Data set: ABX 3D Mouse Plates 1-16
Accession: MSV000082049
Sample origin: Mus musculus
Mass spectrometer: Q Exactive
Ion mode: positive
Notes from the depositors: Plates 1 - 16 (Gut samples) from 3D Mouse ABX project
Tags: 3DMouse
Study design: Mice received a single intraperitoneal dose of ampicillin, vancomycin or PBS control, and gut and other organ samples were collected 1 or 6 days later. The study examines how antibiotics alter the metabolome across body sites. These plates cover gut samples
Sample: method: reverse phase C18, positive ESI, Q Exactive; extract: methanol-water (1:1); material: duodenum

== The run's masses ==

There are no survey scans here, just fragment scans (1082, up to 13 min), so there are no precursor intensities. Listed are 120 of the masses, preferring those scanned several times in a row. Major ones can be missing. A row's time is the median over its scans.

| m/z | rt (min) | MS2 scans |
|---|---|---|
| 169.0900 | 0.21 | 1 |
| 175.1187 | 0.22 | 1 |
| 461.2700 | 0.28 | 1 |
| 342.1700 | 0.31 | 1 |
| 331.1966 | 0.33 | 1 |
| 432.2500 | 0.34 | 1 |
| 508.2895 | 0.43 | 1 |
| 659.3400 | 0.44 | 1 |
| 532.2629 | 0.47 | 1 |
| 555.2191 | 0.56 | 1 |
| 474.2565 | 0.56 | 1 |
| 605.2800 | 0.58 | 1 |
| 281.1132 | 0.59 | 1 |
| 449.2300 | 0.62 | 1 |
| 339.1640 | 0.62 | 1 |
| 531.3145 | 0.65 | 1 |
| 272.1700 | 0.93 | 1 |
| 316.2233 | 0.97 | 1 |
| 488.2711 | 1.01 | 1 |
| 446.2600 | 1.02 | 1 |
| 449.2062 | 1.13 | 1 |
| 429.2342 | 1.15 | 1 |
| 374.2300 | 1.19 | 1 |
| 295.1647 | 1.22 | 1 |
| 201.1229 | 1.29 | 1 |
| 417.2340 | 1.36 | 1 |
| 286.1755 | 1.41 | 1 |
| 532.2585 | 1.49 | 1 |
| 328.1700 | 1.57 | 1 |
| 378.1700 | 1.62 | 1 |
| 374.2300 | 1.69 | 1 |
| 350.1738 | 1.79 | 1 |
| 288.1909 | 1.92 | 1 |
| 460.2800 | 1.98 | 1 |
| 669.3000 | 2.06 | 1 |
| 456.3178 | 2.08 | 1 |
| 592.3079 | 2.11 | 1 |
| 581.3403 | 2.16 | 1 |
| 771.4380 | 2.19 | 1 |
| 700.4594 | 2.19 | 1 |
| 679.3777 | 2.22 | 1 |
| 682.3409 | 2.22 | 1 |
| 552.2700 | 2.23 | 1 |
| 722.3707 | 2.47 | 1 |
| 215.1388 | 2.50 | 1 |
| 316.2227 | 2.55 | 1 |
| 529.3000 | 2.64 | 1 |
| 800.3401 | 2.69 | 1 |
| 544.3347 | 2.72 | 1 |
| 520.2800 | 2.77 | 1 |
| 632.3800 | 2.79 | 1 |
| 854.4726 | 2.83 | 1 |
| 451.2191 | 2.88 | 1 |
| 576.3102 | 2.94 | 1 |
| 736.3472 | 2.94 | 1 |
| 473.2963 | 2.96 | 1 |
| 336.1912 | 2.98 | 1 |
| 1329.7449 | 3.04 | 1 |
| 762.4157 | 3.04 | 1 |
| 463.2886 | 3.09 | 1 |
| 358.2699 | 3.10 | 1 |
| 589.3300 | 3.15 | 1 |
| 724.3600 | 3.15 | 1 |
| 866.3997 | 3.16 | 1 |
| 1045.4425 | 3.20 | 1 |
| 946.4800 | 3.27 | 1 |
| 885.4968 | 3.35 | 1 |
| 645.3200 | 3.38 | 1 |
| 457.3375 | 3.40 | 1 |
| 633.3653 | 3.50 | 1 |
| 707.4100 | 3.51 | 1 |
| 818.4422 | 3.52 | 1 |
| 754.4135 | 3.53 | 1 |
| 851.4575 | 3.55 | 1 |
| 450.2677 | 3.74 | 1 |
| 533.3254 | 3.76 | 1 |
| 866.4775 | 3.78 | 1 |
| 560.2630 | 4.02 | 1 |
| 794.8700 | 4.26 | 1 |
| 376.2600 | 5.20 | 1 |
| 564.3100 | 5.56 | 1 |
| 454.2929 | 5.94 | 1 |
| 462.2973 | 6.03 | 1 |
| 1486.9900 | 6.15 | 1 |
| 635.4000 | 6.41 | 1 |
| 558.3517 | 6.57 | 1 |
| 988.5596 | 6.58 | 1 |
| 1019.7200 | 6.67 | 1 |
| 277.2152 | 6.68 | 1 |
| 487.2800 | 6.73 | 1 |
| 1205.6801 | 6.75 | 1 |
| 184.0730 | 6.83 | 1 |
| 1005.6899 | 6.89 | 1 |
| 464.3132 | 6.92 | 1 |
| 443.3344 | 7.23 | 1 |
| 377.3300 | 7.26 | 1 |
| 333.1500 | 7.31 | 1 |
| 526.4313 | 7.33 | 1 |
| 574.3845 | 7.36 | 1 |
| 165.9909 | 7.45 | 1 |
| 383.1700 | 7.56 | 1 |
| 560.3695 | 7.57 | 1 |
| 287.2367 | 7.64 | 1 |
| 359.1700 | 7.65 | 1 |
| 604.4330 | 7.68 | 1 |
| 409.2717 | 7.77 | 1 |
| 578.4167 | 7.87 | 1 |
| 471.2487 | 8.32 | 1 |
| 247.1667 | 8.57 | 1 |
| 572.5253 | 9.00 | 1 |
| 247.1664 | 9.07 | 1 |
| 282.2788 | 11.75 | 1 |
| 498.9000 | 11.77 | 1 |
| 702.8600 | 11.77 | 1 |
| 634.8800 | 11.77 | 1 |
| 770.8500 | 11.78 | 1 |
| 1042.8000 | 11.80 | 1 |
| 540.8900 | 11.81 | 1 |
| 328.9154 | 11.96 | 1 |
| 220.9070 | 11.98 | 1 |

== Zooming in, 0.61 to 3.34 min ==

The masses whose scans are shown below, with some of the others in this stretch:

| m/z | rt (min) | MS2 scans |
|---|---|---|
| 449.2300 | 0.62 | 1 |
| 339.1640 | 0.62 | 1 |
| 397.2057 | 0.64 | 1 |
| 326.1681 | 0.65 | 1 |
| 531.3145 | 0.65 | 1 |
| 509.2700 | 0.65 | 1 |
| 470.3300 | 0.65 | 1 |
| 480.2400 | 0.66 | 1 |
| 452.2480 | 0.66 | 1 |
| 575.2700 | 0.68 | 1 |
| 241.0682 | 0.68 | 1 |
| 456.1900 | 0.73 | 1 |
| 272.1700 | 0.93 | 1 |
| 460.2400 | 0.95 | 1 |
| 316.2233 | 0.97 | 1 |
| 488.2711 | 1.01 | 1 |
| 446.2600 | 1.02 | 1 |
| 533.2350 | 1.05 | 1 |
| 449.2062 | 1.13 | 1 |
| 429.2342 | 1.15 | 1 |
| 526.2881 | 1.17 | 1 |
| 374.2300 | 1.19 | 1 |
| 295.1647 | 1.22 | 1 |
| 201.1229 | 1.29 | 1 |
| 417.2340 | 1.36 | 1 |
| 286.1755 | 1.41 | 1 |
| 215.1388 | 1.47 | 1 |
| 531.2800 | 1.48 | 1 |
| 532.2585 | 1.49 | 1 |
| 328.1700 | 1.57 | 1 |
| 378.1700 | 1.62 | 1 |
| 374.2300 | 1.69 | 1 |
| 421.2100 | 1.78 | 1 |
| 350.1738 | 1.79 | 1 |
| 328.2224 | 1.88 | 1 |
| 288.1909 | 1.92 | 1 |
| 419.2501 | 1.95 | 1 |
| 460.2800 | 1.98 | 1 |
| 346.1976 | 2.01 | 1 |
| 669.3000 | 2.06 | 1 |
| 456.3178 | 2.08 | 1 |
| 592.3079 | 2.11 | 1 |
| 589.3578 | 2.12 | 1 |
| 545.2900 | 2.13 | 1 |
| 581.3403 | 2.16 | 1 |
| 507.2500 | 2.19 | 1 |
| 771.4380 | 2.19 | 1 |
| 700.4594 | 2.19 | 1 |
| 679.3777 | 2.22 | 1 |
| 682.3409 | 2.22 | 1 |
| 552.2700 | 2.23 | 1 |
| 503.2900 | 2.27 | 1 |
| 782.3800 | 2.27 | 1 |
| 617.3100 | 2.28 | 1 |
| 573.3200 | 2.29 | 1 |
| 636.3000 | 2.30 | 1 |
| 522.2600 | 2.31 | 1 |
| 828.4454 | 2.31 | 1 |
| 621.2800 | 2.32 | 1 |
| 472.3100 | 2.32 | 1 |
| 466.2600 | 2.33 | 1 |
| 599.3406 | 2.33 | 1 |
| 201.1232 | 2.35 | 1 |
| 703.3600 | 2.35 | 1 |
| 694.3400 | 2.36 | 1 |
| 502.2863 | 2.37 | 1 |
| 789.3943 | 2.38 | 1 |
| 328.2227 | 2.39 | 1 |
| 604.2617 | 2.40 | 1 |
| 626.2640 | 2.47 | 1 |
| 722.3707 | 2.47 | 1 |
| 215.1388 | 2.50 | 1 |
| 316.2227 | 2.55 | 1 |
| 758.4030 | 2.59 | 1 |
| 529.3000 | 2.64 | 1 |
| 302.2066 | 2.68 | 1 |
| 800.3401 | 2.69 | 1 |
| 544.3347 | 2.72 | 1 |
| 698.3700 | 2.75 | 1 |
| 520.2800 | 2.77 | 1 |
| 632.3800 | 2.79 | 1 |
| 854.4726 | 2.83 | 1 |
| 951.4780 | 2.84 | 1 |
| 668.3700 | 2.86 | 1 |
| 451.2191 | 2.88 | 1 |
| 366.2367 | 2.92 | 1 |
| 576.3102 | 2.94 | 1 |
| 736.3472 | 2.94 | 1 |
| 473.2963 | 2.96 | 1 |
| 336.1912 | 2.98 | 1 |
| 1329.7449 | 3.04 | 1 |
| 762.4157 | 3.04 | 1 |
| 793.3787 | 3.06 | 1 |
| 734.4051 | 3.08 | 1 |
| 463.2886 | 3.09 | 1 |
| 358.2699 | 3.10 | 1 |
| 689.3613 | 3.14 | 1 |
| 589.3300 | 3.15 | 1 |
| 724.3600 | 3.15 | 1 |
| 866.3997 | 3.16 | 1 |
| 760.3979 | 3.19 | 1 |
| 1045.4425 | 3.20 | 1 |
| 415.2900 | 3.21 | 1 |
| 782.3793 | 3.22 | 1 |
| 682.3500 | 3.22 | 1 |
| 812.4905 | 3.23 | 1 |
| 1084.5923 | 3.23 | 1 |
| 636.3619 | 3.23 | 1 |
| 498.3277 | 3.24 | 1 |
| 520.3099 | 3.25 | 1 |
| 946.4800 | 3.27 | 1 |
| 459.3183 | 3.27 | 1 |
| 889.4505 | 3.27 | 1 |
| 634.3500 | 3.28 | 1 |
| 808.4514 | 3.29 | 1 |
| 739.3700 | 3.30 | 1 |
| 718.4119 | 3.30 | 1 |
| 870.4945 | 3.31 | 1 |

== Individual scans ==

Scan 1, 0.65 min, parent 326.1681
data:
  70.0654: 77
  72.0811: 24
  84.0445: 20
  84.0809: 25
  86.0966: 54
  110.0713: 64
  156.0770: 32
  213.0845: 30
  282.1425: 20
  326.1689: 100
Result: Likely formula C13H25N3O5 ([M+Na]+, ion C13H25N3NaO5+). Confidence 0.71.
Assigned peaks:
  70.0654 C4H8N+
  72.0811 C4H10N+
  84.0445 C4H6NO+
  84.0809 C5H10N+
  86.0966 C5H12N+
  110.0713 C5H8N3+
  156.0770 C6H10N3O2+ loss of C7H15NaO3
  213.0845 C7H14N2NaO4+ loss of C6H11NO
  282.1425 C11H21N3NaO4+ loss of C2H4O
  326.1689 precursor

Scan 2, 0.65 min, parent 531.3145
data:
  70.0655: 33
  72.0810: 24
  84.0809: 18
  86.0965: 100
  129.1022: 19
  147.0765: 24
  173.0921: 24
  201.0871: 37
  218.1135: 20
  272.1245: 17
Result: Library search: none. No formula scored well. Fragments with one fitting formula: 173.0921 C7H13N2O3+, 147.0765 C5H11N2O3+, 86.0965 C5H12N+, 84.0809 C5H10N+, 72.0810 C4H10N+, 70.0655 C4H8N+. Possible markers: 86.0965 (leucine or isoleucine immonium), 84.0809 (lysine or pipecolate immonium), 70.0655 (proline immonium).

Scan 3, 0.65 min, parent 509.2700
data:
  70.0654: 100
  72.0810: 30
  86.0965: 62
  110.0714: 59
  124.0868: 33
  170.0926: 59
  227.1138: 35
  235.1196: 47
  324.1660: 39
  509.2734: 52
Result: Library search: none. No formula scored well. Fragments with one fitting formula: 124.0868 C6H10N3+, 110.0714 C5H8N3+, 86.0965 C5H12N+, 72.0810 C4H10N+, 70.0654 C4H8N+. Possible markers: 110.0714 (histidine immonium), 86.0965 (leucine or isoleucine immonium), 70.0654 (proline immonium).

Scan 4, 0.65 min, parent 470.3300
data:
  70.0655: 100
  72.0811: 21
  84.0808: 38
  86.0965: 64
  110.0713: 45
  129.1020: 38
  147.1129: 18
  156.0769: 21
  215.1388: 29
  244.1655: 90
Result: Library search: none. No formula scored well. Fragments with one fitting formula: 156.0769 C6H10N3O2+, 147.1129 C6H15N2O2+, 110.0713 C5H8N3+, 86.0965 C5H12N+, 84.0808 C5H10N+, 72.0811 C4H10N+, 70.0655 C4H8N+. Possible markers: 110.0713 (histidine immonium), 86.0965 (leucine or isoleucine immonium), 84.0808 (lysine or pipecolate immonium).

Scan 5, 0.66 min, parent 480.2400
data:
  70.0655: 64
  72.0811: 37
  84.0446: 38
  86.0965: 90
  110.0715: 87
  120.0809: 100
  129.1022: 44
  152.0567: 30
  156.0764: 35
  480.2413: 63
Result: Best ion formula, uncertain: C20H35N5NaO7+. This ion alone may not settle the call. Confidence 0.62.
Assigned peaks:
  70.0655 C4H8N+
  72.0811 C4H10N+
  84.0446 C4H6NO+
  86.0965 C5H12N+
  110.0715 C5H8N3+
  120.0809 C8H10N+
  152.0567 C5H6N5O+
  156.0764 C6H10N3O2+
  480.2413 precursor

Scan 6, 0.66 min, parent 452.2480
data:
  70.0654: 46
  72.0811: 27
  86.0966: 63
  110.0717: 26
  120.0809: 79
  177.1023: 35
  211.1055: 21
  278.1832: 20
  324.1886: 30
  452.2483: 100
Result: Likely formula C19H35N5O6 ([M+Na]+, ion C19H35N5NaO6+). Confidence 0.73.
Assigned peaks:
  70.0654 C4H8N+
  72.0811 C4H10N+
  86.0966 C5H12N+
  110.0717 C5H8N3+
  120.0809 C8H10N+
  177.1023 C10H13N2O+
  211.1055 C8H16N2NaO3+
  452.2483 precursor

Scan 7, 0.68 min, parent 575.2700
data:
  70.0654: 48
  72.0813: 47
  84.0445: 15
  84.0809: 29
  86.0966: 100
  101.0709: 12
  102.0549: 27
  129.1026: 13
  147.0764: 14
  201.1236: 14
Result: Likely formula C23H38N6O11 ([M+H]+, ion C23H39N6O11+). A better scan would help confirm this. Confidence 0.81.
Assigned peaks:
  70.0654 C4H8N+
  72.0813 C4H10N+
  84.0445 C4H6NO+
  84.0809 C5H10N+
  86.0966 C5H12N+
  101.0709 C4H9N2O+
  102.0549 C4H8NO2+
  147.0764 C5H11N2O3+
  201.1236 C9H17N2O3+

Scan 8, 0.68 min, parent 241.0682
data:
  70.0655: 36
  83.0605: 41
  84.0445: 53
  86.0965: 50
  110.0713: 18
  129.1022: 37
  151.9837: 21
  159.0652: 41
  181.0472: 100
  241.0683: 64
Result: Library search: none. No formula scored well. Mass differences fit C2H4O2 to 181.0472. Fragments with one fitting formula: 110.0713 C5H8N3+, 84.0445 C4H6NO+, 83.0605 C4H7N2+, 70.0655 C4H8N+. Possible markers: 110.0713 (histidine immonium), 84.0445 (glutamate or glutamine fragment), 70.0655 (proline immonium).

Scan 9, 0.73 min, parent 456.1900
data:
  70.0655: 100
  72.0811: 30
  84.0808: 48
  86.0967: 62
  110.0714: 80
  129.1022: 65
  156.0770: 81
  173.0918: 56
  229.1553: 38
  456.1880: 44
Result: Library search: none. No formula scored well. Fragments with one fitting formula: 173.0918 C7H13N2O3+, 110.0714 C5H8N3+, 86.0967 C5H12N+, 84.0808 C5H10N+, 72.0811 C4H10N+, 70.0655 C4H8N+. Possible markers: 110.0714 (histidine immonium), 86.0967 (leucine or isoleucine immonium), 84.0808 (lysine or pipecolate immonium).

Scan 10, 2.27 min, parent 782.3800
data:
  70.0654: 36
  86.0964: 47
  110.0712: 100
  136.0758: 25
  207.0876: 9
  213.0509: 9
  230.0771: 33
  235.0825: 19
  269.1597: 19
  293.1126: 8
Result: Likely formula C32H51N11O12 ([M+H]+, ion C32H52N11O12+). A better scan would help confirm this. Confidence 0.79.
Assigned peaks:
  70.0654 C4H8N+
  86.0964 C5H12N+
  110.0712 C5H8N3+
  136.0758 C8H10NO+
  207.0876 C9H11N4O2+
  230.0771 C8H12N3O5+
  235.0825 C10H11N4O3+
  293.1126 C14H17N2O5+

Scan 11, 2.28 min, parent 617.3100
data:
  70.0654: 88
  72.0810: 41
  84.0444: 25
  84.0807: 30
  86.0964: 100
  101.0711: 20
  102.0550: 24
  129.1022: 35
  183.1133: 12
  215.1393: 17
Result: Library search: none. Formula candidates: C21H45N8O13+, score 0.10. Fragments with one fitting formula: 102.0550 C4H8NO2+, 101.0711 C4H9N2O+, 86.0964 C5H12N+, 84.0807 C5H10N+, 84.0444 C4H6NO+, 72.0810 C4H10N+, 70.0654 C4H8N+. Possible markers: 86.0964 (leucine or isoleucine immonium), 84.0807 (lysine or pipecolate immonium), 84.0444 (glutamate or glutamine fragment).

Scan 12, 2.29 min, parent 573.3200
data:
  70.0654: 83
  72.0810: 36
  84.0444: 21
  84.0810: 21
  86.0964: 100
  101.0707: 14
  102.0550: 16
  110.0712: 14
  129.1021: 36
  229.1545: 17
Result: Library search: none. Formula candidates: C28H49N2O8S+, score 0.11. Fragments with one fitting formula: 110.0712 C5H8N3+, 102.0550 C4H8NO2+, 101.0707 C4H9N2O+, 86.0964 C5H12N+, 84.0810 C5H10N+, 84.0444 C4H6NO+, 72.0810 C4H10N+, 70.0654 C4H8N+. Possible markers: 86.0964 (leucine or isoleucine immonium), 84.0810 (lysine or pipecolate immonium), 84.0444 (glutamate or glutamine fragment).

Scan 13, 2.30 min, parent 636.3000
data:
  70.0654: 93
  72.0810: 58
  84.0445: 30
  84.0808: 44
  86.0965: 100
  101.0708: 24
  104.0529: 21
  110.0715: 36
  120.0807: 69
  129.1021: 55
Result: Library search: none. No formula scored well. Fragments with one fitting formula: 120.0807 C8H10N+, 101.0708 C4H9N2O+, 86.0965 C5H12N+, 84.0808 C5H10N+, 84.0445 C4H6NO+, 72.0810 C4H10N+, 70.0654 C4H8N+. Possible markers: 120.0807 (phenylalanine immonium), 86.0965 (leucine or isoleucine immonium), 84.0808 (lysine or pipecolate immonium).

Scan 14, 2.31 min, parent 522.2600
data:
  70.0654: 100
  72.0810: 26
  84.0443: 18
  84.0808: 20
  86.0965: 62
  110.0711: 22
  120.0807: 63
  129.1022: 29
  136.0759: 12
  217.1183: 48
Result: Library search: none. Formula candidates: C29H36N3O6+, score 0.30. Fragments with one fitting formula: 136.0759 C8H10NO+, 120.0807 C8H10N+, 110.0711 C5H8N3+, 86.0965 C5H12N+, 84.0808 C5H10N+, 84.0443 C4H6NO+, 72.0810 C4H10N+, 70.0654 C4H8N+. Possible markers: 120.0807 (phenylalanine immonium), 110.0711 (histidine immonium), 86.0965 (leucine or isoleucine immonium).

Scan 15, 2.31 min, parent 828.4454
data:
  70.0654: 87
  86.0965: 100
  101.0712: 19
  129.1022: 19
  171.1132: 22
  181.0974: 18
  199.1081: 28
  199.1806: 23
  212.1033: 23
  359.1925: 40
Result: Best ion formula, uncertain: C36H62N9O13+. Confidence 0.71. Likely class: Polypeptides.
Assigned peaks:
  70.0654 C4H8N+
  86.0965 C5H12N+
  101.0712 C4H9N2O+
  171.1132 C8H15N2O2+
  181.0974 C9H13N2O2+
  199.1081 C9H15N2O3+
  199.1806 C11H23N2O+
  212.1033 C9H14N3O3+

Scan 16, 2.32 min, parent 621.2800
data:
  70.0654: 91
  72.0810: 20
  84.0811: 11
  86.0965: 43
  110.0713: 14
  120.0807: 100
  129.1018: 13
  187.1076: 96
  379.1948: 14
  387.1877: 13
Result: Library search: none. Formula candidates: C34H41N2O9+, score 0.16. Fragments with one fitting formula: 120.0807 C8H10N+, 110.0713 C5H8N3+, 86.0965 C5H12N+, 84.0811 C5H10N+, 72.0810 C4H10N+, 70.0654 C4H8N+. Possible markers: 120.0807 (phenylalanine immonium), 86.0965 (leucine or isoleucine immonium), 70.0654 (proline immonium).

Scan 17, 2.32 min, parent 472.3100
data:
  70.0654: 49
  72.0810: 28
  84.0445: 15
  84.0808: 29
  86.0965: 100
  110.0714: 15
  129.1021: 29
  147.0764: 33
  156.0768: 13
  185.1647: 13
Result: Likely formula C22H41N5O6 ([M+H]+, ion C22H42N5O6+). A better scan would help confirm this. Confidence 0.89.
Assigned peaks:
  70.0654 C4H8N+
  72.0810 C4H10N+
  84.0445 C4H6NO+
  84.0808 C5H10N+
  86.0965 C5H12N+
  110.0714 C5H8N3+
  147.0764 C5H11N2O3+
  156.0768 C6H10N3O2+
  185.1647 C10H21N2O+

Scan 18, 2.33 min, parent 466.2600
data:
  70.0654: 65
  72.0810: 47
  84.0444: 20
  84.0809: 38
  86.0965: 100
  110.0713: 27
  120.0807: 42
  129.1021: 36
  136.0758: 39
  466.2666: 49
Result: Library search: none. No formula scored well. Fragments with one fitting formula: 136.0758 C8H10NO+, 120.0807 C8H10N+, 110.0713 C5H8N3+, 86.0965 C5H12N+, 84.0809 C5H10N+, 84.0444 C4H6NO+, 72.0810 C4H10N+, 70.0654 C4H8N+. Possible markers: 136.0758 (tyrosine immonium), 120.0807 (phenylalanine immonium), 110.0713 (histidine immonium).

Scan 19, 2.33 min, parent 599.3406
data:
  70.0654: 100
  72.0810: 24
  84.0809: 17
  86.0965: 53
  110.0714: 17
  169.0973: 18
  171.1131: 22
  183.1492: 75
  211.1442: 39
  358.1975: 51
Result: Best ion formula, uncertain: C27H47N6O9+. Confidence 0.67.
Assigned peaks:
  70.0654 C4H8N+
  72.0810 C4H10N+
  84.0809 C5H10N+
  86.0965 C5H12N+
  110.0714 C5H8N3+
  169.0973 C8H13N2O2+
  171.1131 C8H15N2O2+
  183.1492 C10H19N2O+
  211.1442 C11H19N2O2+
  358.1975 C16H28N3O6+

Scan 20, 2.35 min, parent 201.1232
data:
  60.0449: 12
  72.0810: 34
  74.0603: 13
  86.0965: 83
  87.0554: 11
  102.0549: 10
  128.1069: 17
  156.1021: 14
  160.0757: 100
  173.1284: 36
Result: Composition C9H17N2O3+; not identified further. Confidence 0.98.
Chance of each structure for C9H16N2O3 [M+H]+:
  CC(C)CC1N=C(O)C(CO)N=C1O 0.08
  Cyclo-(Ile-Ser), CCC(C)C1NC(=O)C(CO)NC1=O 0.03
  other 0.89
Assigned peaks:
  60.0449 C2H6NO+ loss of C7H11NO2
  72.0810 C4H10N+ loss of C5H7NO3
  74.0603 C3H8NO+ loss of C6H9NO2
  86.0965 C5H12N+ loss of C4H5NO3
  87.0554 C3H7N2O+ loss of C6H10O2
  102.0549 C4H8NO2+ loss of C5H9NO
  128.1069 C7H14NO+ loss of C2H3NO2
  156.1021 C8H14NO2+ loss of CH3NO
  173.1284 C8H17N2O2+ loss of CO

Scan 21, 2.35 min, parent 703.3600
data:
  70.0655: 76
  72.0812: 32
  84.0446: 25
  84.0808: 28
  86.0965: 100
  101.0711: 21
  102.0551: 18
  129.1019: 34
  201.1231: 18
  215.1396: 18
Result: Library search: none. No formula scored well. Fragments with one fitting formula: 102.0551 C4H8NO2+, 101.0711 C4H9N2O+, 86.0965 C5H12N+, 84.0808 C5H10N+, 84.0446 C4H6NO+, 72.0812 C4H10N+, 70.0655 C4H8N+. Possible markers: 86.0965 (leucine or isoleucine immonium), 84.0808 (lysine or pipecolate immonium), 84.0446 (glutamate or glutamine fragment).

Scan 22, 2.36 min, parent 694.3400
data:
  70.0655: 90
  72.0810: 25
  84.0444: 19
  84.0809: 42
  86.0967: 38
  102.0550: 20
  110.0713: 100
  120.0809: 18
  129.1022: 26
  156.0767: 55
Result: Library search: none. No formula scored well. Fragments with one fitting formula: 156.0767 C6H10N3O2+, 120.0809 C8H10N+, 110.0713 C5H8N3+, 102.0550 C4H8NO2+, 86.0967 C5H12N+, 84.0809 C5H10N+, 84.0444 C4H6NO+, 72.0810 C4H10N+, 70.0655 C4H8N+. Possible markers: 120.0809 (phenylalanine immonium), 110.0713 (histidine immonium), 86.0967 (leucine or isoleucine immonium).

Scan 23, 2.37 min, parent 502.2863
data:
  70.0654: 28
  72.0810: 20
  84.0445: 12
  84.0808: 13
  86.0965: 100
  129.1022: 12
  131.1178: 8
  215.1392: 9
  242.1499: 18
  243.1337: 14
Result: Best ion formula, uncertain: C22H40N5O8+. Confidence 0.68.
Assigned peaks:
  70.0654 C4H8N+
  72.0810 C4H10N+
  84.0445 C4H6NO+
  84.0808 C5H10N+
  86.0965 C5H12N+
  131.1178 C6H15N2O+
  215.1392 C10H19N2O3+
  242.1499 C11H20N3O3+
  243.1337 C11H19N2O4+

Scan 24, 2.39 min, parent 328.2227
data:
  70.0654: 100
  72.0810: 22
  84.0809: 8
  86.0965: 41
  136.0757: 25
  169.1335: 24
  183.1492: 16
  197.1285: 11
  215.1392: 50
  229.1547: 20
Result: Likely formula C16H29N3O4 ([M+H]+, ion C16H30N3O4+). Confidence 0.97.
Chance of each structure for C16H29N3O4 [M+H]+:
  Ile-Pro-Val, CCC(C)C(N)C(=O)N1CCCC1C(=O)NC(C(=O)O)C(C)C 0.28
  Leu-Pro-Val, CC(C)CC(N)C(=O)N1CCCC1C(=O)NC(C(=O)O)C(C)C 0.10
  CCC(C)C(NC(=O)C1CCCN1C(=O)C(N)C(C)C)C(=O)O 0.03
  other 0.59
Assigned peaks:
  70.0654 C4H8N+
  72.0810 C4H10N+
  84.0809 C5H10N+
  86.0965 C5H12N+
  136.0757 C8H10NO+ loss of C8H20N2O3
  169.1335 C9H17N2O+ loss of C7H13NO3
  183.1492 C10H19N2O+ loss of C6H11NO3
  197.1285 C10H17N2O2+ loss of C6H13NO2
  215.1392 C10H19N2O3+ loss of C6H11NO
  229.1547 C11H21N2O3+ loss of C5H9NO

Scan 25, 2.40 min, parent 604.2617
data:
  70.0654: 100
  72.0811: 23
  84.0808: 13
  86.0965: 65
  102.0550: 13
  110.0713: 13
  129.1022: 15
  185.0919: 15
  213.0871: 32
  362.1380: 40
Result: Likely formula C25H41N5O10S ([M+H]+, ion C25H42N5O10S+). Confidence 0.80.
Assigned peaks:
  70.0654 C4H8N+
  72.0811 C4H10N+
  84.0808 C5H10N+
  86.0965 C5H12N+
  102.0550 C4H8NO2+
  110.0713 C5H8N3+
  185.0919 C8H13N2O3+
  213.0871 C9H13N2O4+

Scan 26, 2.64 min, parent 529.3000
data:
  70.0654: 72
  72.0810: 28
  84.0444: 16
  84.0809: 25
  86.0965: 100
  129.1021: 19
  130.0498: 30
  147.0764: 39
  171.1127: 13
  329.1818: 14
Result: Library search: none. No formula scored well. Fragments with one fitting formula: 147.0764 C5H11N2O3+, 130.0498 C5H8NO3+, 86.0965 C5H12N+, 84.0809 C5H10N+, 84.0444 C4H6NO+, 72.0810 C4H10N+, 70.0654 C4H8N+. Possible markers: 86.0965 (leucine or isoleucine immonium), 84.0809 (lysine or pipecolate immonium), 84.0444 (glutamate or glutamine fragment).

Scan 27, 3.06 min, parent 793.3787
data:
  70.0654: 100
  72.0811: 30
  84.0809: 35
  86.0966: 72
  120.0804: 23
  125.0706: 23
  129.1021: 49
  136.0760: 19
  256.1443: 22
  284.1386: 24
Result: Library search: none. No formula scored well. Fragments with one fitting formula: 136.0760 C8H10NO+, 120.0804 C8H10N+, 86.0966 C5H12N+, 84.0809 C5H10N+, 72.0811 C4H10N+, 70.0654 C4H8N+. Possible markers: 136.0760 (tyrosine immonium), 120.0804 (phenylalanine immonium), 86.0966 (leucine or isoleucine immonium).

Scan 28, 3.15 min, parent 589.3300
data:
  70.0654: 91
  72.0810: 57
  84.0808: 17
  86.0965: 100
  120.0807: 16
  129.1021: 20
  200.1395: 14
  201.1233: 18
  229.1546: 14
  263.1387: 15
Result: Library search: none. No formula scored well. Fragments with one fitting formula: 120.0807 C8H10N+, 86.0965 C5H12N+, 84.0808 C5H10N+, 72.0810 C4H10N+, 70.0654 C4H8N+. Possible markers: 120.0807 (phenylalanine immonium), 86.0965 (leucine or isoleucine immonium), 84.0808 (lysine or pipecolate immonium).

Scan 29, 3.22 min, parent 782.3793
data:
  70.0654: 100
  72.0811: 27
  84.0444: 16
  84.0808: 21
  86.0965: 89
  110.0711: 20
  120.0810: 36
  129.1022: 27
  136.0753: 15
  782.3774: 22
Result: Best ion formula, uncertain: C35H53N9NaO10+. This ion alone may not settle the call. Confidence 0.72.
Assigned peaks:
  70.0654 C4H8N+
  72.0811 C4H10N+
  84.0444 C4H6NO+
  84.0808 C5H10N+
  86.0965 C5H12N+
  110.0711 C5H8N3+
  120.0810 C8H10N+
  136.0753 C8H10NO+
  782.3774 precursor

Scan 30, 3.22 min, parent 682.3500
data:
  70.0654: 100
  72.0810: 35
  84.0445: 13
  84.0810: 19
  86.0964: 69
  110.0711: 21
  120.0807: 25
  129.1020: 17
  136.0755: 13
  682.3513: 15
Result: Best ion formula, uncertain: C32H49N7NaO8+. This ion alone may not settle the call. Confidence 0.60.
Assigned peaks:
  70.0654 C4H8N+
  72.0810 C4H10N+
  84.0445 C4H6NO+
  84.0810 C5H10N+
  86.0964 C5H12N+
  110.0711 C5H8N3+
  120.0807 C8H10N+
  136.0755 C8H10NO+
  682.3513 precursor

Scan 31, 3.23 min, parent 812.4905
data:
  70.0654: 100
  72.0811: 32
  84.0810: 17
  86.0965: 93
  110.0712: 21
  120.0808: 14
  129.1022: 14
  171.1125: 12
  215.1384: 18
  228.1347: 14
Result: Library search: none. No formula scored well. Fragments with one fitting formula: 120.0808 C8H10N+, 110.0712 C5H8N3+, 86.0965 C5H12N+, 84.0810 C5H10N+, 72.0811 C4H10N+, 70.0654 C4H8N+. Possible markers: 110.0712 (histidine immonium), 86.0965 (leucine or isoleucine immonium), 84.0810 (lysine or pipecolate immonium).

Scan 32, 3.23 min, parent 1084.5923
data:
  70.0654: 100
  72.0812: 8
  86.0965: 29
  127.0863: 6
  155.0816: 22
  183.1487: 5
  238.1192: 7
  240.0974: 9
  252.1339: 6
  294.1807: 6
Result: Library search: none. No formula scored well. Fragments with one fitting formula: 155.0816 C7H11N2O2+, 86.0965 C5H12N+, 72.0812 C4H10N+, 70.0654 C4H8N+. Possible markers: 86.0965 (leucine or isoleucine immonium), 70.0654 (proline immonium).

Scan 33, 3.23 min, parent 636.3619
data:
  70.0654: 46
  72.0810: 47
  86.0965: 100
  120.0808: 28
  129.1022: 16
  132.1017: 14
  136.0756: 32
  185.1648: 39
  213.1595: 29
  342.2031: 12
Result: Likely formula C31H49N5O9 ([M+H]+, ion C31H50N5O9+). Confidence 0.82.
Assigned peaks:
  70.0654 C4H8N+
  72.0810 C4H10N+
  86.0965 C5H12N+
  120.0808 C8H10N+
  132.1017 C6H14NO2+
  136.0756 C8H10NO+
  185.1648 C10H21N2O+
  213.1595 C11H21N2O2+
  342.2031 C16H28N3O5+

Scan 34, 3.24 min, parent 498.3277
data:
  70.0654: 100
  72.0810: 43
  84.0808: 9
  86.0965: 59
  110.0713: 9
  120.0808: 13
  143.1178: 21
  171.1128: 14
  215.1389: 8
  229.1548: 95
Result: [M+H]+ of C24H43N5O6; a weak lead is CCC(C)C(N)C(=O)NC(C(=O)N1CCCC1C(=O)NC(C(=O)NC(C)C(=O)O)C(C)C)C(C)C or something close to it. Confidence 0.51. Likely class: Polypeptides.
Assigned peaks:
  70.0654 C4H8N+
  72.0810 C4H10N+
  84.0808 C5H10N+
  86.0965 C5H12N+
  110.0713 C5H8N3+
  120.0808 C8H10N+
  143.1178 C7H15N2O+
  171.1128 C8H15N2O2+
  215.1389 C10H19N2O3+
  229.1548 C11H21N2O3+

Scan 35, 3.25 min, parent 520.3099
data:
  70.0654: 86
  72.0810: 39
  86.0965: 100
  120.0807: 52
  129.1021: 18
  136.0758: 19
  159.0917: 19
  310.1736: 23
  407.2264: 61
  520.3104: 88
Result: Comes out with scan 34, and together they fit one molecule, C24H43N5O6, as [M+H]+ there and [M+Na]+ here. Without that clue: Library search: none. No formula scored well. Fragments with one fitting formula: 159.0917 C10H11N2+, 136.0758 C8H10NO+, 120.0807 C8H10N+, 86.0965 C5H12N+, 72.0810 C4H10N+, 70.0654 C4H8N+. Possible markers: 159.0917 (tryptophan immonium), 136.0758 (tyrosine immonium), 120.0807 (phenylalanine immonium).

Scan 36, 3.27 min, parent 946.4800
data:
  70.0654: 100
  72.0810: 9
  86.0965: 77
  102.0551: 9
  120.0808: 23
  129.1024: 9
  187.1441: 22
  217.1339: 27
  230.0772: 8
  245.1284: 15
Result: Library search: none. No formula scored well. Fragments with one fitting formula: 120.0808 C8H10N+, 102.0551 C4H8NO2+, 86.0965 C5H12N+, 72.0810 C4H10N+, 70.0654 C4H8N+. Possible markers: 120.0808 (phenylalanine immonium), 86.0965 (leucine or isoleucine immonium), 70.0654 (proline immonium).

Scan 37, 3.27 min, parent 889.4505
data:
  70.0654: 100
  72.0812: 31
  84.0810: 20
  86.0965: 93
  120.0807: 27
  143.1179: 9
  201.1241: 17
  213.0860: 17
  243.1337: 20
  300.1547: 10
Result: Best ion formula, uncertain: C38H65N8O16+. Confidence 0.71.
Assigned peaks:
  70.0654 C4H8N+
  72.0812 C4H10N+
  84.0810 C5H10N+
  86.0965 C5H12N+
  120.0807 C8H10N+
  143.1179 C7H15N2O+
  201.1241 C9H17N2O3+
  243.1337 C11H19N2O4+
  300.1547 C13H22N3O5+

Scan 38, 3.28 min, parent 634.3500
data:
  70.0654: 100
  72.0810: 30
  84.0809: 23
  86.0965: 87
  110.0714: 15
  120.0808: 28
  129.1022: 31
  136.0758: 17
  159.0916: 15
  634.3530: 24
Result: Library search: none. No formula scored well. Fragments with one fitting formula: 159.0916 C10H11N2+, 136.0758 C8H10NO+, 120.0808 C8H10N+, 110.0714 C5H8N3+, 86.0965 C5H12N+, 84.0809 C5H10N+, 72.0810 C4H10N+, 70.0654 C4H8N+. Possible markers: 159.0916 (tryptophan immonium), 136.0758 (tyrosine immonium), 120.0808 (phenylalanine immonium).

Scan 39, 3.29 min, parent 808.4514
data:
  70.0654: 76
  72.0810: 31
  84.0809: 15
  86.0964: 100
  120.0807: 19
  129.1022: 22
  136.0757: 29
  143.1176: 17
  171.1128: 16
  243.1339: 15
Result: Best ion formula, uncertain: C37H62N9O11+. A better scan would help confirm this. Confidence 0.57.
Assigned peaks:
  70.0654 C4H8N+
  72.0810 C4H10N+
  84.0809 C5H10N+
  86.0964 C5H12N+
  120.0807 C8H10N+
  136.0757 C8H10NO+
  143.1176 C7H15N2O+
  171.1128 C8H15N2O2+
  243.1339 C11H19N2O4+

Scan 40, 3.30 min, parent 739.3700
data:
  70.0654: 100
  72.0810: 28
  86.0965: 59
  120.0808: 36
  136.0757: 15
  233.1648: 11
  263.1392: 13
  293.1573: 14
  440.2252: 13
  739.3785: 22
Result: Best ion formula, uncertain: C34H52N8NaO9+. This ion alone may not settle the call. Confidence 0.60.
Assigned peaks:
  70.0654 C4H8N+
  72.0810 C4H10N+
  86.0965 C5H12N+
  120.0808 C8H10N+
  136.0757 C8H10NO+
  233.1648 C14H21N2O+
  263.1392 C14H19N2O3+
  739.3785 precursor

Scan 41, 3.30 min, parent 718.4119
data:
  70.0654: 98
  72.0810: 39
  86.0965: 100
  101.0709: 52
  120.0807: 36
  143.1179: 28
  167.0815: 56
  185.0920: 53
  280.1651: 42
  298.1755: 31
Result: Likely formula C35H55N7O9 ([M+H]+, ion C35H56N7O9+). Confidence 0.73.
Assigned peaks:
  70.0654 C4H8N+
  72.0810 C4H10N+
  86.0965 C5H12N+
  101.0709 C4H9N2O+
  120.0807 C8H10N+
  143.1179 C7H15N2O+
  167.0815 C8H11N2O2+
  185.0920 C8H13N2O3+
  280.1651 C14H22N3O3+
  298.1755 C14H24N3O4+

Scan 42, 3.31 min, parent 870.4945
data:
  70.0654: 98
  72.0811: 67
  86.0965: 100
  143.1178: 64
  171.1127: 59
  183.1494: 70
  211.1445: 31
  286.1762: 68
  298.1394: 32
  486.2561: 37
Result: Best ion formula, uncertain: C39H68N9O13+. This ion alone may not settle the call. Confidence 0.52.
Assigned peaks:
  70.0654 C4H8N+
  72.0811 C4H10N+
  86.0965 C5H12N+
  143.1178 C7H15N2O+
  171.1127 C8H15N2O2+
  183.1494 C10H19N2O+
  211.1445 C11H19N2O2+
  298.1394 C13H20N3O5+

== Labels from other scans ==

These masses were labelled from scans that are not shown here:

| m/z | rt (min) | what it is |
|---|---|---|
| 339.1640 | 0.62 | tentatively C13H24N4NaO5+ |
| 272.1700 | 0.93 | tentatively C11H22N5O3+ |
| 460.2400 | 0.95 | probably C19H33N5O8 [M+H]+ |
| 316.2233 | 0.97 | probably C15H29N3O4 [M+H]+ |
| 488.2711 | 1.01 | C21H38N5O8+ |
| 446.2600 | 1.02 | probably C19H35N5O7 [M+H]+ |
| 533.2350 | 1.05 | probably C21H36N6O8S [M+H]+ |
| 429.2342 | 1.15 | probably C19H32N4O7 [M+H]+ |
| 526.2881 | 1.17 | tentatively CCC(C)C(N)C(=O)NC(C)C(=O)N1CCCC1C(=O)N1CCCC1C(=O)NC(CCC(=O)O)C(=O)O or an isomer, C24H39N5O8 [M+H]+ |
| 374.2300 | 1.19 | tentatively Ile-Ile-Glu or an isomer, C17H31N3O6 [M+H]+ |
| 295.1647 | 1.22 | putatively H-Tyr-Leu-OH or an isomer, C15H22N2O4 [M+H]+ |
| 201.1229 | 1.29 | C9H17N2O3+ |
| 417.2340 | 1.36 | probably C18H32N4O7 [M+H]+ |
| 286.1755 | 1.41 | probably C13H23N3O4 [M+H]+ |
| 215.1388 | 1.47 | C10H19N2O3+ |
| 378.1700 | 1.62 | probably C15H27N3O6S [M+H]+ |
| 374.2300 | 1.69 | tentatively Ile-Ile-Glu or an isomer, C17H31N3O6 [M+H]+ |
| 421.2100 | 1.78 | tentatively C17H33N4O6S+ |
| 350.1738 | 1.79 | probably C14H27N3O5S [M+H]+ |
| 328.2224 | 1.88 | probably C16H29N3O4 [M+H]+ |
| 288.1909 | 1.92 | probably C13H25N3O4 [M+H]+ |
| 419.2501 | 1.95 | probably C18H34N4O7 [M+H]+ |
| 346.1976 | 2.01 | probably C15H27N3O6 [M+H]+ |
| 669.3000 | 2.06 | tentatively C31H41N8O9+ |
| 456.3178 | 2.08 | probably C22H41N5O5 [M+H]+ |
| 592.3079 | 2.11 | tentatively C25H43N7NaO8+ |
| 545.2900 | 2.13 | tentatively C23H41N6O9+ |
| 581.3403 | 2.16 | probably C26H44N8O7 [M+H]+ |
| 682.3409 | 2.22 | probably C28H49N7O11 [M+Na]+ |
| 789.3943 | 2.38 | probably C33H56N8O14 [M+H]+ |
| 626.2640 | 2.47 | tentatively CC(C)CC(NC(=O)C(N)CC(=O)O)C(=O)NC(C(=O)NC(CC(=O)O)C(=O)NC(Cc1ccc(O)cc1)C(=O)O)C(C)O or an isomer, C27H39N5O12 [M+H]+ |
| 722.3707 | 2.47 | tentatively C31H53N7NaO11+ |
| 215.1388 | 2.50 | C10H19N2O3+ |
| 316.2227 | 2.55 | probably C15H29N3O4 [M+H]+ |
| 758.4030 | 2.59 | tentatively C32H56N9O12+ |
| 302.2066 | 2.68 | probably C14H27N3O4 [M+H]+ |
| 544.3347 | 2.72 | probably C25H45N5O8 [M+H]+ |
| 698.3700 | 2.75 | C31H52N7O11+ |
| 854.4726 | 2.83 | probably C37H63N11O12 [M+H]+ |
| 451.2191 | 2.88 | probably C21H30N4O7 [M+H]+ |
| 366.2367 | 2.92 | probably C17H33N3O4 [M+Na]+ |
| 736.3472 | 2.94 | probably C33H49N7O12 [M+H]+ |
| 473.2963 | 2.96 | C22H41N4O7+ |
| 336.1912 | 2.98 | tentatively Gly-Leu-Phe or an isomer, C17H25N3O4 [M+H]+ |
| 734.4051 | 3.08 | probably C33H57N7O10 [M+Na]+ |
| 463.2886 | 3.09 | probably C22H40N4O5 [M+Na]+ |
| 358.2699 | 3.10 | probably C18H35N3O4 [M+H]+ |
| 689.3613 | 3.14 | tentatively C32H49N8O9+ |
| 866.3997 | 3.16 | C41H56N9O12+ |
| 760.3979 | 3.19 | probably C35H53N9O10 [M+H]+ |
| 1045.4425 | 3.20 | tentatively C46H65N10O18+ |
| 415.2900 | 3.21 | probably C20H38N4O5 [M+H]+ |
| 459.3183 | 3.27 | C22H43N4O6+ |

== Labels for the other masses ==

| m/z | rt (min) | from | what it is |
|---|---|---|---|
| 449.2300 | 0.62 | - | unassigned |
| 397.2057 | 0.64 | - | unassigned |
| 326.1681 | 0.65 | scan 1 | probably C13H25N3O5 [M+Na]+ |
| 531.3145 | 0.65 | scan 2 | unassigned |
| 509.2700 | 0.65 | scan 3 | unassigned |
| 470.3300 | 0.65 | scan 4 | unassigned |
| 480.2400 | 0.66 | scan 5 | tentatively C20H35N5NaO7+ |
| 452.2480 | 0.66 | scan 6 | probably C19H35N5O6 [M+Na]+ |
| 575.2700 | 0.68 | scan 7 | probably C23H38N6O11 [M+H]+ |
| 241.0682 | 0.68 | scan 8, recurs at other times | unassigned (perhaps background, or a peak's tail) |
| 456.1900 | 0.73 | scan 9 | unassigned |
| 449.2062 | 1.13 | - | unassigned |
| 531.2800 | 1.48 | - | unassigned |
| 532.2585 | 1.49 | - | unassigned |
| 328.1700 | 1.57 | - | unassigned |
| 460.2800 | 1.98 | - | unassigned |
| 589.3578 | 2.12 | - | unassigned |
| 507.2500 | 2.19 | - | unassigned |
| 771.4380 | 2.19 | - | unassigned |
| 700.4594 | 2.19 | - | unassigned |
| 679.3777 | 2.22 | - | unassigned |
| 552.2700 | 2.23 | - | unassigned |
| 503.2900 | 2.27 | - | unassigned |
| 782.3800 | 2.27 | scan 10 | probably C32H51N11O12 [M+H]+ |
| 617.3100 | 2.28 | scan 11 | unassigned |
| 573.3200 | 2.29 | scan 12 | unassigned |
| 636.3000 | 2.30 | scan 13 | unassigned |
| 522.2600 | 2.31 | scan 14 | unassigned |
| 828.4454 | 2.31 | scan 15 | tentatively C36H62N9O13+ |
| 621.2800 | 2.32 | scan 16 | unassigned |
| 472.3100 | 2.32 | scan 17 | probably C22H41N5O6 [M+H]+ |
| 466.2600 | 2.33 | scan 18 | unassigned |
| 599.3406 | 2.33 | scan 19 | tentatively C27H47N6O9+ |
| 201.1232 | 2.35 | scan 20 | C9H17N2O3+ |
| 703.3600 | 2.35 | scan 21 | unassigned |
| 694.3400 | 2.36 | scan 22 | unassigned |
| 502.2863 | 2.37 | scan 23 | tentatively C22H40N5O8+ |
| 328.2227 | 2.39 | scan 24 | probably C16H29N3O4 [M+H]+ |
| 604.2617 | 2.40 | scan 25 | probably C25H41N5O10S [M+H]+ |
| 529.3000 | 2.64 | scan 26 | unassigned |
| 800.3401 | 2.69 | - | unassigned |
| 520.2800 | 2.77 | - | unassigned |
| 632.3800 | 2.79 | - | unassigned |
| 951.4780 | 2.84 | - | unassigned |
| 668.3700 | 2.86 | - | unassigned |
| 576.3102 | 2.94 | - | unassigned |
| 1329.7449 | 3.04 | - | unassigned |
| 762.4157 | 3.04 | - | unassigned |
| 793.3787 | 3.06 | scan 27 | unassigned |
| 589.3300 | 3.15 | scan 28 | unassigned |
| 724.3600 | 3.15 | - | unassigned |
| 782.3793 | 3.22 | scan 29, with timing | probably [M+Na]+ of the molecule that gives 760.3979 (C35H53N9O10) |
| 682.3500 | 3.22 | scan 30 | tentatively C32H49N7NaO8+ |
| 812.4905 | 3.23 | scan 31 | unassigned |
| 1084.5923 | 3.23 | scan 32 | unassigned |
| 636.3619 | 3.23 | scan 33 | probably C31H49N5O9 [M+H]+ |
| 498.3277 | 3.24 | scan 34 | tentatively CCC(C)C(N)C(=O)NC(C(=O)N1CCCC1C(=O)NC(C(=O)NC(C)C(=O)O)C(C)C)C(C)C or an isomer, C24H43N5O6 [M+H]+ |
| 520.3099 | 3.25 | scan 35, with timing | probably [M+Na]+ of the molecule that gives 498.3277 (C24H43N5O6) |
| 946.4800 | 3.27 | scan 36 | unassigned |
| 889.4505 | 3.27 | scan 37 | tentatively C38H65N8O16+ |
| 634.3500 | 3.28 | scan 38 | unassigned |
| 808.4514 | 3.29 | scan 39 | tentatively C37H62N9O11+ |
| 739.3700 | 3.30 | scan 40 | tentatively C34H52N8NaO9+ |
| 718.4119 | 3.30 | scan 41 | probably C35H55N7O9 [M+H]+ |
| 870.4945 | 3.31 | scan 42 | tentatively C39H68N9O13+ |

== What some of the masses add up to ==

- At 3.19 min, 2 masses probably come from one molecule, C35H53N9O10: 760.3979 [M+H]+ and 782.3793 [M+Na]+.
- At 3.24 min, 2 masses probably come from one molecule, tentatively CCC(C)C(N)C(=O)NC(C(=O)N1CCCC1C(=O)NC(C(=O)NC(C)C(=O)O)C(C)C)C(C)C or an isomer (C24H43N5O6): 498.3277 [M+H]+ and 520.3099 [M+Na]+.